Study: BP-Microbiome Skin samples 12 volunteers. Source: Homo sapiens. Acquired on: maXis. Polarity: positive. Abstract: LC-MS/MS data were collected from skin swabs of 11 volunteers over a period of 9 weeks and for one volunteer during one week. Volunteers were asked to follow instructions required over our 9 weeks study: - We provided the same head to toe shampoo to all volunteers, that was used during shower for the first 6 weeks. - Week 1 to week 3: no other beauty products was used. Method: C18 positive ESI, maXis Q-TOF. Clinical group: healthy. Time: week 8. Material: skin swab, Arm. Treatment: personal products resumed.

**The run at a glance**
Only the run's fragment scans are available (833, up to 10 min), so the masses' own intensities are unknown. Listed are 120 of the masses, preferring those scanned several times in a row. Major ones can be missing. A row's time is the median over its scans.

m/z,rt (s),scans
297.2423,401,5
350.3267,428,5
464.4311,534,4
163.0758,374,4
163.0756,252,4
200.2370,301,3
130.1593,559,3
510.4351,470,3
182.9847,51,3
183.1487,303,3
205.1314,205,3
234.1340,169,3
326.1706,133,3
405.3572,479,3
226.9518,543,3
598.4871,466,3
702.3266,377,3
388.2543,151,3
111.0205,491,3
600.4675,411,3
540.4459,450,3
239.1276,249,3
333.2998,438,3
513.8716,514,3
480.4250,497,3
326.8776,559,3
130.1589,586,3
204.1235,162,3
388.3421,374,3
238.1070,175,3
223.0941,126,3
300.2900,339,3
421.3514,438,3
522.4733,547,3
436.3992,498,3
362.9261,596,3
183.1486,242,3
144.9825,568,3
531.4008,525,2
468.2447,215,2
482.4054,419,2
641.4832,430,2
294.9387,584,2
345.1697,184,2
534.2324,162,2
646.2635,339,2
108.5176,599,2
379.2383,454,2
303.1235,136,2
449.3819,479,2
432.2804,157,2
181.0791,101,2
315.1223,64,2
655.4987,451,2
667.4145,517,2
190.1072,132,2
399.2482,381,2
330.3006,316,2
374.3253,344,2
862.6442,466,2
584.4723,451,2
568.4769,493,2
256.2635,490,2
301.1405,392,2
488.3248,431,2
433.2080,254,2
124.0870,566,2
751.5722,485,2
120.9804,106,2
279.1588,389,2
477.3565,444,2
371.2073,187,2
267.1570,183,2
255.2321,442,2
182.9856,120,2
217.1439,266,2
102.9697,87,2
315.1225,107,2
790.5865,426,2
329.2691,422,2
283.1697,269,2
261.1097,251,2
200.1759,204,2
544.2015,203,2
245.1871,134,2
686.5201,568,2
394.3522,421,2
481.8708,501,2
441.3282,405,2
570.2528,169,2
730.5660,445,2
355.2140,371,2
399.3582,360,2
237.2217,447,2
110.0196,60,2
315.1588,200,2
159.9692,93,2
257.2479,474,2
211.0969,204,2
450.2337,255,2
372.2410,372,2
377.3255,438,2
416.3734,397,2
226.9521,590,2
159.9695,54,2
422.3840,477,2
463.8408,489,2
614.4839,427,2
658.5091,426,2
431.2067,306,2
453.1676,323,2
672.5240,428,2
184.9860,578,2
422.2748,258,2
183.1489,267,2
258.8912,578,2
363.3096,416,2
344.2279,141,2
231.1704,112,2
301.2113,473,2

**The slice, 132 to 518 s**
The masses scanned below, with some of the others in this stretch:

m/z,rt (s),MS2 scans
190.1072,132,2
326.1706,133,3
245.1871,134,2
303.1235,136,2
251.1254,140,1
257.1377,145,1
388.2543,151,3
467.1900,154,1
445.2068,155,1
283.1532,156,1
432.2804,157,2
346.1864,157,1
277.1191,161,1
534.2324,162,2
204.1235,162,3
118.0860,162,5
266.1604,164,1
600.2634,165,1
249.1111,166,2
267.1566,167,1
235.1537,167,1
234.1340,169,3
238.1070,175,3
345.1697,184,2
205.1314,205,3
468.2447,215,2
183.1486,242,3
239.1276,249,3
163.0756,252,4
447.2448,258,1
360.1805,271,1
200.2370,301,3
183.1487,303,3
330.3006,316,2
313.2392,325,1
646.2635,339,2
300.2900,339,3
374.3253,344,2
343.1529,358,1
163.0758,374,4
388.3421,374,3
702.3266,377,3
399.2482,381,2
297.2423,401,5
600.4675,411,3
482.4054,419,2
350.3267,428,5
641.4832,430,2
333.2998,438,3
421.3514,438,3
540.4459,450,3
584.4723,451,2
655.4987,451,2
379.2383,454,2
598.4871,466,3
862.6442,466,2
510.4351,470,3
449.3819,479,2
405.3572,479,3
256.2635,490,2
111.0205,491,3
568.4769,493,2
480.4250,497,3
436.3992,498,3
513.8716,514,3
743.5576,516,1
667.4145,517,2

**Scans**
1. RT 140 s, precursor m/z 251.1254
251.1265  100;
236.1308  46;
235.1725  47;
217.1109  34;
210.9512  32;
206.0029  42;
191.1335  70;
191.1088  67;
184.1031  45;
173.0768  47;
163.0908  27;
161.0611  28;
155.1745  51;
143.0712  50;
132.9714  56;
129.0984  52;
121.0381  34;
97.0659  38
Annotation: Best ion formula, uncertain: C12H20NaO4+. A better scan would help confirm this. Much of the strong signal is not assigned to this ion.

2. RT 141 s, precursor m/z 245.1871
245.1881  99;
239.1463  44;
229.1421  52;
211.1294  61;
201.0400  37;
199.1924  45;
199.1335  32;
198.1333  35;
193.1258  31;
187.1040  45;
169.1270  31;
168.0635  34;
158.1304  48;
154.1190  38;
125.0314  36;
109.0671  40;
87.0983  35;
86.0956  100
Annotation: Ion formula C12H25N2O3+; adduct and structure open. A better scan would help confirm this. Much of the strong signal is not assigned to this ion.

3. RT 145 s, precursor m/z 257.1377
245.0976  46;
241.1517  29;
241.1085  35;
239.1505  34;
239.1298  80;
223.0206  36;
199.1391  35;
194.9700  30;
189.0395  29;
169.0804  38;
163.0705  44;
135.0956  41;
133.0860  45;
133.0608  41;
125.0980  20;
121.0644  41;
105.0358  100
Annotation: Best ion formula, uncertain: C13H21O5+. The call may need more than this one scan. Much of the strong signal is not assigned to this ion.

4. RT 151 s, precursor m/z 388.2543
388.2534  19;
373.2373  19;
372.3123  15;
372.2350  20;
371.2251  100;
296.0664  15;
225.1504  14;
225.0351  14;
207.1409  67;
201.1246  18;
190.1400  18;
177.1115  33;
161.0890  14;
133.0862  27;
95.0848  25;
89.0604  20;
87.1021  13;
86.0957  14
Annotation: Best ion formula, uncertain: C16H38NO9+. A better scan would help confirm this.

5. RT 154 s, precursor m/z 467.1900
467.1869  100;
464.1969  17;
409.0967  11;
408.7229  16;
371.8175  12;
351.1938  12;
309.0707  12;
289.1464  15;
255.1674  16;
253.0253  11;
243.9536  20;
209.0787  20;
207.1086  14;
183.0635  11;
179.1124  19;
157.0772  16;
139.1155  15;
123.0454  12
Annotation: Best ion formula, uncertain: C21H32NaO10+. Another ion of the same compound would help confirm this. Much of the strong signal is not assigned to this ion.

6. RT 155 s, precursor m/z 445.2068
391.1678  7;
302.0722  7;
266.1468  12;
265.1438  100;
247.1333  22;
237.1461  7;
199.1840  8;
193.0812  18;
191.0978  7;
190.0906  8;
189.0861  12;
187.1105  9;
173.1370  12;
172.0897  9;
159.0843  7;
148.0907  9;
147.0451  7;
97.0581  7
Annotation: [M+H]+ of C21H32O10; a weak lead is dihydrophaseic acid 4-O-glucoside, CC(C=CC1(O)C2(C)COC1(C)CC(OC1OC(CO)C(O)C(O)C1O)C2)=CC(=O)O or something close to it.
Fragment ions:
- 147.0451: C9H7O2+
- 187.1105: C13H15O+
- 237.1461: C14H21O3+
- 247.1333: C15H19O3+
- 265.1438: C15H21O4+

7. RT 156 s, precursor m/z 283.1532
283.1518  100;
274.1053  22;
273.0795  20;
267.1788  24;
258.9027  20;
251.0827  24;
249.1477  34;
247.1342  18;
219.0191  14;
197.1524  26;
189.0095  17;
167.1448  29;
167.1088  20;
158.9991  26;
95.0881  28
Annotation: Best ion formula, uncertain: C15H23O5+. Another ion of the same compound would help confirm this. Much of the strong signal is not assigned to this ion.

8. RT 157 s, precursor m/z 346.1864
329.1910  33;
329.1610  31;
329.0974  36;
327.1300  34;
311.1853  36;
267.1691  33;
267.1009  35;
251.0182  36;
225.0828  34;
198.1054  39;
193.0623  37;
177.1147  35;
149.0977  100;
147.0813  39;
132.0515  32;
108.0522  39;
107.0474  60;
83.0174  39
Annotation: Best ion formula, uncertain: C16H28NO7+. A better scan would help confirm this. Much of the strong signal is not assigned to this ion.

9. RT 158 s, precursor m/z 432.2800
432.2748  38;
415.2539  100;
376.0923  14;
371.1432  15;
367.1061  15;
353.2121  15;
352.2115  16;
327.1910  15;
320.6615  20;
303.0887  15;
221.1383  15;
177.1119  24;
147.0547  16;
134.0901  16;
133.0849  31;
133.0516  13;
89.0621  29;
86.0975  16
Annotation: Best ion formula, uncertain: C18H42NO10+. Another ion of the same compound would help confirm this.

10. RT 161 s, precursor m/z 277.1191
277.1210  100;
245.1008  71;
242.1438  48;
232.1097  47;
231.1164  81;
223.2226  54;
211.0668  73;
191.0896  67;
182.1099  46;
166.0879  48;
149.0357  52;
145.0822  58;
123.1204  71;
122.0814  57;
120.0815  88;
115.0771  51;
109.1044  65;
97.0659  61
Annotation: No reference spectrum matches. No confident formula. Fragments with one fitting formula: 122.0814 C4H12NO3+, 120.0815 C8H10N+, 97.0659 C6H9O+. Often a marker: 120.0815 (phenylalanine immonium); isomers are possible.

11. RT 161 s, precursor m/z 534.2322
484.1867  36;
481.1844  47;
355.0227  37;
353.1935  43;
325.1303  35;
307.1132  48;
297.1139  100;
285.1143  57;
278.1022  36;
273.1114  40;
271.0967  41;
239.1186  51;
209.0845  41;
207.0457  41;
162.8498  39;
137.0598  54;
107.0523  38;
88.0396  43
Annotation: Best ion formula, uncertain: C27H36NO10+. The call may need more than this one scan.
Fragment ions:
- 137.0598: C8H9O2+
- 271.0967: C16H15O4+
- 273.1114: C16H17O4+
- 278.1022: C14H16NO5+
- 297.1139: C18H17O4+
- 353.1935: C19H29O6+
- 481.1844: C27H29O8+

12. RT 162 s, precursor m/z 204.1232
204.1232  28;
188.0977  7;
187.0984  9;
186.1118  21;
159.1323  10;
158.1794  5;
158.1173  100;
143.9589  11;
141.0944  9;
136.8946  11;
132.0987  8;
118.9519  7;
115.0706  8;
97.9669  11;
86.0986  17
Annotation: Ion formula C9H18NO4+; adduct and structure open. Likely class: Carboxylic acids and derivatives. A better scan would help confirm this.
Fragment ions:
- 158.1173: C8H16NO2+
- 186.1118: C9H16NO3+
- 204.1232: C9H18NO4+ (precursor)

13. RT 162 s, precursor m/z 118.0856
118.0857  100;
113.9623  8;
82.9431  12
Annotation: Ion formula C5H12NO2+; adduct and structure open. A better scan would help confirm this.

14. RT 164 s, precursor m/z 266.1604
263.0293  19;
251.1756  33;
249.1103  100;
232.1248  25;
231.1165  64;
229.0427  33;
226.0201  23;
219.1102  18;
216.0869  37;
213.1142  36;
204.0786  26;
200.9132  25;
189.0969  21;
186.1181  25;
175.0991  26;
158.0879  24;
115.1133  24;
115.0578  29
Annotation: Best ion formula, uncertain: C11H24NO6+. A better scan would help confirm this. Much of the strong signal is not assigned to this ion.

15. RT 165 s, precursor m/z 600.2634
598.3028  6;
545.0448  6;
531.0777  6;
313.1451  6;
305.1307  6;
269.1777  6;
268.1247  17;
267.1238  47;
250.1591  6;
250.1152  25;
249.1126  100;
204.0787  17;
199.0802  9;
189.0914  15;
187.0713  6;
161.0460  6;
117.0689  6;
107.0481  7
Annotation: Likely formula C28H38O13 ([M+NH4]+, ion C28H42NO13+).
Fragment ions:
- 107.0481: C7H7O+
- 117.0689: C9H9+
- 189.0914: C12H13O2+
- 199.0802: C6H15O7+
- 249.1126: C14H17O4+
- 250.1591: C18H20N+
- 267.1238: C14H19O5+
- 305.1307: C24H17+
- 313.1451: C19H21O4+

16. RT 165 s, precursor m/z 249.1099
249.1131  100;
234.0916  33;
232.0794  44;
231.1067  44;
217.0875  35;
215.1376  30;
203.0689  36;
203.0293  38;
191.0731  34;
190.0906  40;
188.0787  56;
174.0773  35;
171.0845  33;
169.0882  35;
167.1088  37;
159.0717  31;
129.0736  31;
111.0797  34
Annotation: Best ion formula, uncertain: C14H17O4+. A better scan would help confirm this. Much of the strong signal is not assigned to this ion.

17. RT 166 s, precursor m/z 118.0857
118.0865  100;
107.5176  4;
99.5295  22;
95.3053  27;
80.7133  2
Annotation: Best ion formula, uncertain: C5H12NO2+. A better scan would help confirm this.

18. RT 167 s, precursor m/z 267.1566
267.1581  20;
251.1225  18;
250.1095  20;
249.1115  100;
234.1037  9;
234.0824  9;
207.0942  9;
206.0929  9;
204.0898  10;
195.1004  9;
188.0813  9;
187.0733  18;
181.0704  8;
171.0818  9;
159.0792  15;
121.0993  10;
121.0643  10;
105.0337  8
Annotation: Best ion formula, uncertain: C15H23O4+. A better scan would help confirm this. Much of the strong signal is not assigned to this ion.

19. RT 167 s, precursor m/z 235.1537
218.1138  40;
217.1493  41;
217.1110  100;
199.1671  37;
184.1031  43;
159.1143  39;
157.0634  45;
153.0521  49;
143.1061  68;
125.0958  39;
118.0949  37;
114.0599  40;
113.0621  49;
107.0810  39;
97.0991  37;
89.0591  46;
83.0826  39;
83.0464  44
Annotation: Best ion formula, uncertain: C11H23O5+. The call may need more than this one scan. Much of the strong signal is not assigned to this ion.

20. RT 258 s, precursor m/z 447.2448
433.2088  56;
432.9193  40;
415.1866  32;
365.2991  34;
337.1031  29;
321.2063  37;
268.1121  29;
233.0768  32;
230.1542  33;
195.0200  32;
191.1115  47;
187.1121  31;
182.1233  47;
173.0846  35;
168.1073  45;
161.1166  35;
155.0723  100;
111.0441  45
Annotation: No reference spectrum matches. No confident formula.

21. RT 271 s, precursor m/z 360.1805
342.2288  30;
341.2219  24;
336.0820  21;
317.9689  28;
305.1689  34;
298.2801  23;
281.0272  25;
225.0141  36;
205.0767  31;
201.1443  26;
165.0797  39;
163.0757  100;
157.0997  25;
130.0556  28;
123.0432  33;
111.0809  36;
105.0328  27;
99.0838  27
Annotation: Best ion formula, uncertain: C20H26NO5+. Much of the strong signal is not assigned to this ion.

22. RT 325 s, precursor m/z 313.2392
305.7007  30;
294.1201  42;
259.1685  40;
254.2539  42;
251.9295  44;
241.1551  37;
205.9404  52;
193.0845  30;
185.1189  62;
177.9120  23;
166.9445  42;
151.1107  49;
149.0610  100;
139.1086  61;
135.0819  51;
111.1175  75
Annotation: Best ion formula, uncertain: C18H33O4+. Another ion of the same compound would help confirm this. Much of the strong signal is not assigned to this ion.

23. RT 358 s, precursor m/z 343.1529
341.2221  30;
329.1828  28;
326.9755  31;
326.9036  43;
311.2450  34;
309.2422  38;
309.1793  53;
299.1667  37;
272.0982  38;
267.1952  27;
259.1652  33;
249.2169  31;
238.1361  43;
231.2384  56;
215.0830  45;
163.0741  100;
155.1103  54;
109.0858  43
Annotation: Ion formula C20H23O5+; adduct and structure open. A better scan would help confirm this. Much of the strong signal is not assigned to this ion.

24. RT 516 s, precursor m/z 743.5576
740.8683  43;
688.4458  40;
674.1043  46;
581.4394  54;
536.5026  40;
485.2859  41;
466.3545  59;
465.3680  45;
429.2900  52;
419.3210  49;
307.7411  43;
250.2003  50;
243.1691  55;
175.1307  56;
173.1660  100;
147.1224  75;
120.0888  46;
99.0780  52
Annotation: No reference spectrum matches. No confident formula. Fragments with one fitting formula: 173.1660 C9H21N2O+, 147.1224 C5H15N4O+.

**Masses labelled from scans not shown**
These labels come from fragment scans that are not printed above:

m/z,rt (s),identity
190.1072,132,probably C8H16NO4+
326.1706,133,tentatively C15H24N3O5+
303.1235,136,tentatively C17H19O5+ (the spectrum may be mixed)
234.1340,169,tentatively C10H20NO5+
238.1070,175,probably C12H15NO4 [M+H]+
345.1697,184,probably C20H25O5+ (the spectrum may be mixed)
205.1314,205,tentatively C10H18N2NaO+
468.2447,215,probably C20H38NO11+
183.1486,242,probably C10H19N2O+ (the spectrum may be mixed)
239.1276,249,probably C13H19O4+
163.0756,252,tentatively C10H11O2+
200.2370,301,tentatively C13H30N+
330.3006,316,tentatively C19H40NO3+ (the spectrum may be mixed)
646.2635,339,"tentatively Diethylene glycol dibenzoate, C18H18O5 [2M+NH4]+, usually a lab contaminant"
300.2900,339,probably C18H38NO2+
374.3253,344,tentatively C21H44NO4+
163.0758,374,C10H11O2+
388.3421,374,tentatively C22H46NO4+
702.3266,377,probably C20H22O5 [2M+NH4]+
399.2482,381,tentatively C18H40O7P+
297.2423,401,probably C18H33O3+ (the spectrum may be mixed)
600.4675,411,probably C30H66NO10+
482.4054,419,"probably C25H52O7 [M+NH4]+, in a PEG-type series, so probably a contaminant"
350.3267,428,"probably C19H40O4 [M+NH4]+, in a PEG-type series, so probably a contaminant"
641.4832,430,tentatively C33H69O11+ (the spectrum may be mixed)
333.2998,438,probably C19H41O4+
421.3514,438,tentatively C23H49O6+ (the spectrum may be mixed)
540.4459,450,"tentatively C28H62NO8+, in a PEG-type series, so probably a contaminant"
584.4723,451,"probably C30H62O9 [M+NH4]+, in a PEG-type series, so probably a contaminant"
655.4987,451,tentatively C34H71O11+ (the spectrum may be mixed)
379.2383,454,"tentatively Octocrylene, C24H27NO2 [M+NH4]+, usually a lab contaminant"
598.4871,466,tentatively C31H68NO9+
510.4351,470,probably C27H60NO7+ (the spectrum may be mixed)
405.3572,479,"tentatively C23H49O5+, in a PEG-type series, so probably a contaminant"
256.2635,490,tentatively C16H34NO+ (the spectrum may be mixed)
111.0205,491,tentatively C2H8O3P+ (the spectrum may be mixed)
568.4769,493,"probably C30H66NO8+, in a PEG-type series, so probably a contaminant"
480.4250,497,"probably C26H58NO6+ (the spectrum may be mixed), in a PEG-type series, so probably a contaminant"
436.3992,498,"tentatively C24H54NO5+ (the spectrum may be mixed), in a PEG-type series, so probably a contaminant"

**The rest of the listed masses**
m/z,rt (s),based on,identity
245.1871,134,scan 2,probably C12H25N2O3+ (the spectrum may be mixed)
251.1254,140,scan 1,tentatively C12H20NaO4+ (the spectrum may be mixed)
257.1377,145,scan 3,tentatively C13H21O5+ (the spectrum may be mixed)
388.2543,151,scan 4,tentatively C16H38NO9+
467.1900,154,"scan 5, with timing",probably [M+Na]+ of the molecule that gives 445.2068 (tentatively dihydrophaseic acid 4-O-glucoside or an isomer)
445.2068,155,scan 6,"tentatively dihydrophaseic acid 4-O-glucoside or an isomer, C21H32O10 [M+H]+"
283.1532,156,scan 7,tentatively C15H23O5+ (the spectrum may be mixed)
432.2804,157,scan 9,tentatively C18H42NO10+
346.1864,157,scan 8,tentatively C16H28NO7+ (the spectrum may be mixed)
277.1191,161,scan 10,no label
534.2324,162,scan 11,tentatively C27H36NO10+
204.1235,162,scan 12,probably C9H18NO4+
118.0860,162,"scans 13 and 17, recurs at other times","probably C5H12NO2+ (perhaps background, or a peak's tail)"
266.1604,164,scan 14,tentatively C11H24NO6+ (the spectrum may be mixed)
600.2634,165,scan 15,probably C28H38O13 [M+NH4]+
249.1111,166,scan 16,tentatively C14H17O4+ (the spectrum may be mixed)
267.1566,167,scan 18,tentatively C15H23O4+ (the spectrum may be mixed)
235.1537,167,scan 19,tentatively C11H23O5+ (the spectrum may be mixed)
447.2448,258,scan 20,no label
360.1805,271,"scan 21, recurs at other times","tentatively C20H26NO5+ (the spectrum may be mixed) (perhaps background, or a peak's tail)"
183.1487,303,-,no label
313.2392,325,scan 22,tentatively C18H33O4+ (the spectrum may be mixed)
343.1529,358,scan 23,probably C20H23O5+ (the spectrum may be mixed)
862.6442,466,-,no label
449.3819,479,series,"likely an ethoxylated polymer, in a series 44.026 Da apart in neutral mass"
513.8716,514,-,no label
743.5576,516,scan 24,no label
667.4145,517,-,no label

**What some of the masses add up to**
- At 155 s, 2 masses probably come from one molecule, tentatively dihydrophaseic acid 4-O-glucoside or an isomer (C21H32O10): 445.2068 [M+H]+ and 467.1900 [M+Na]+.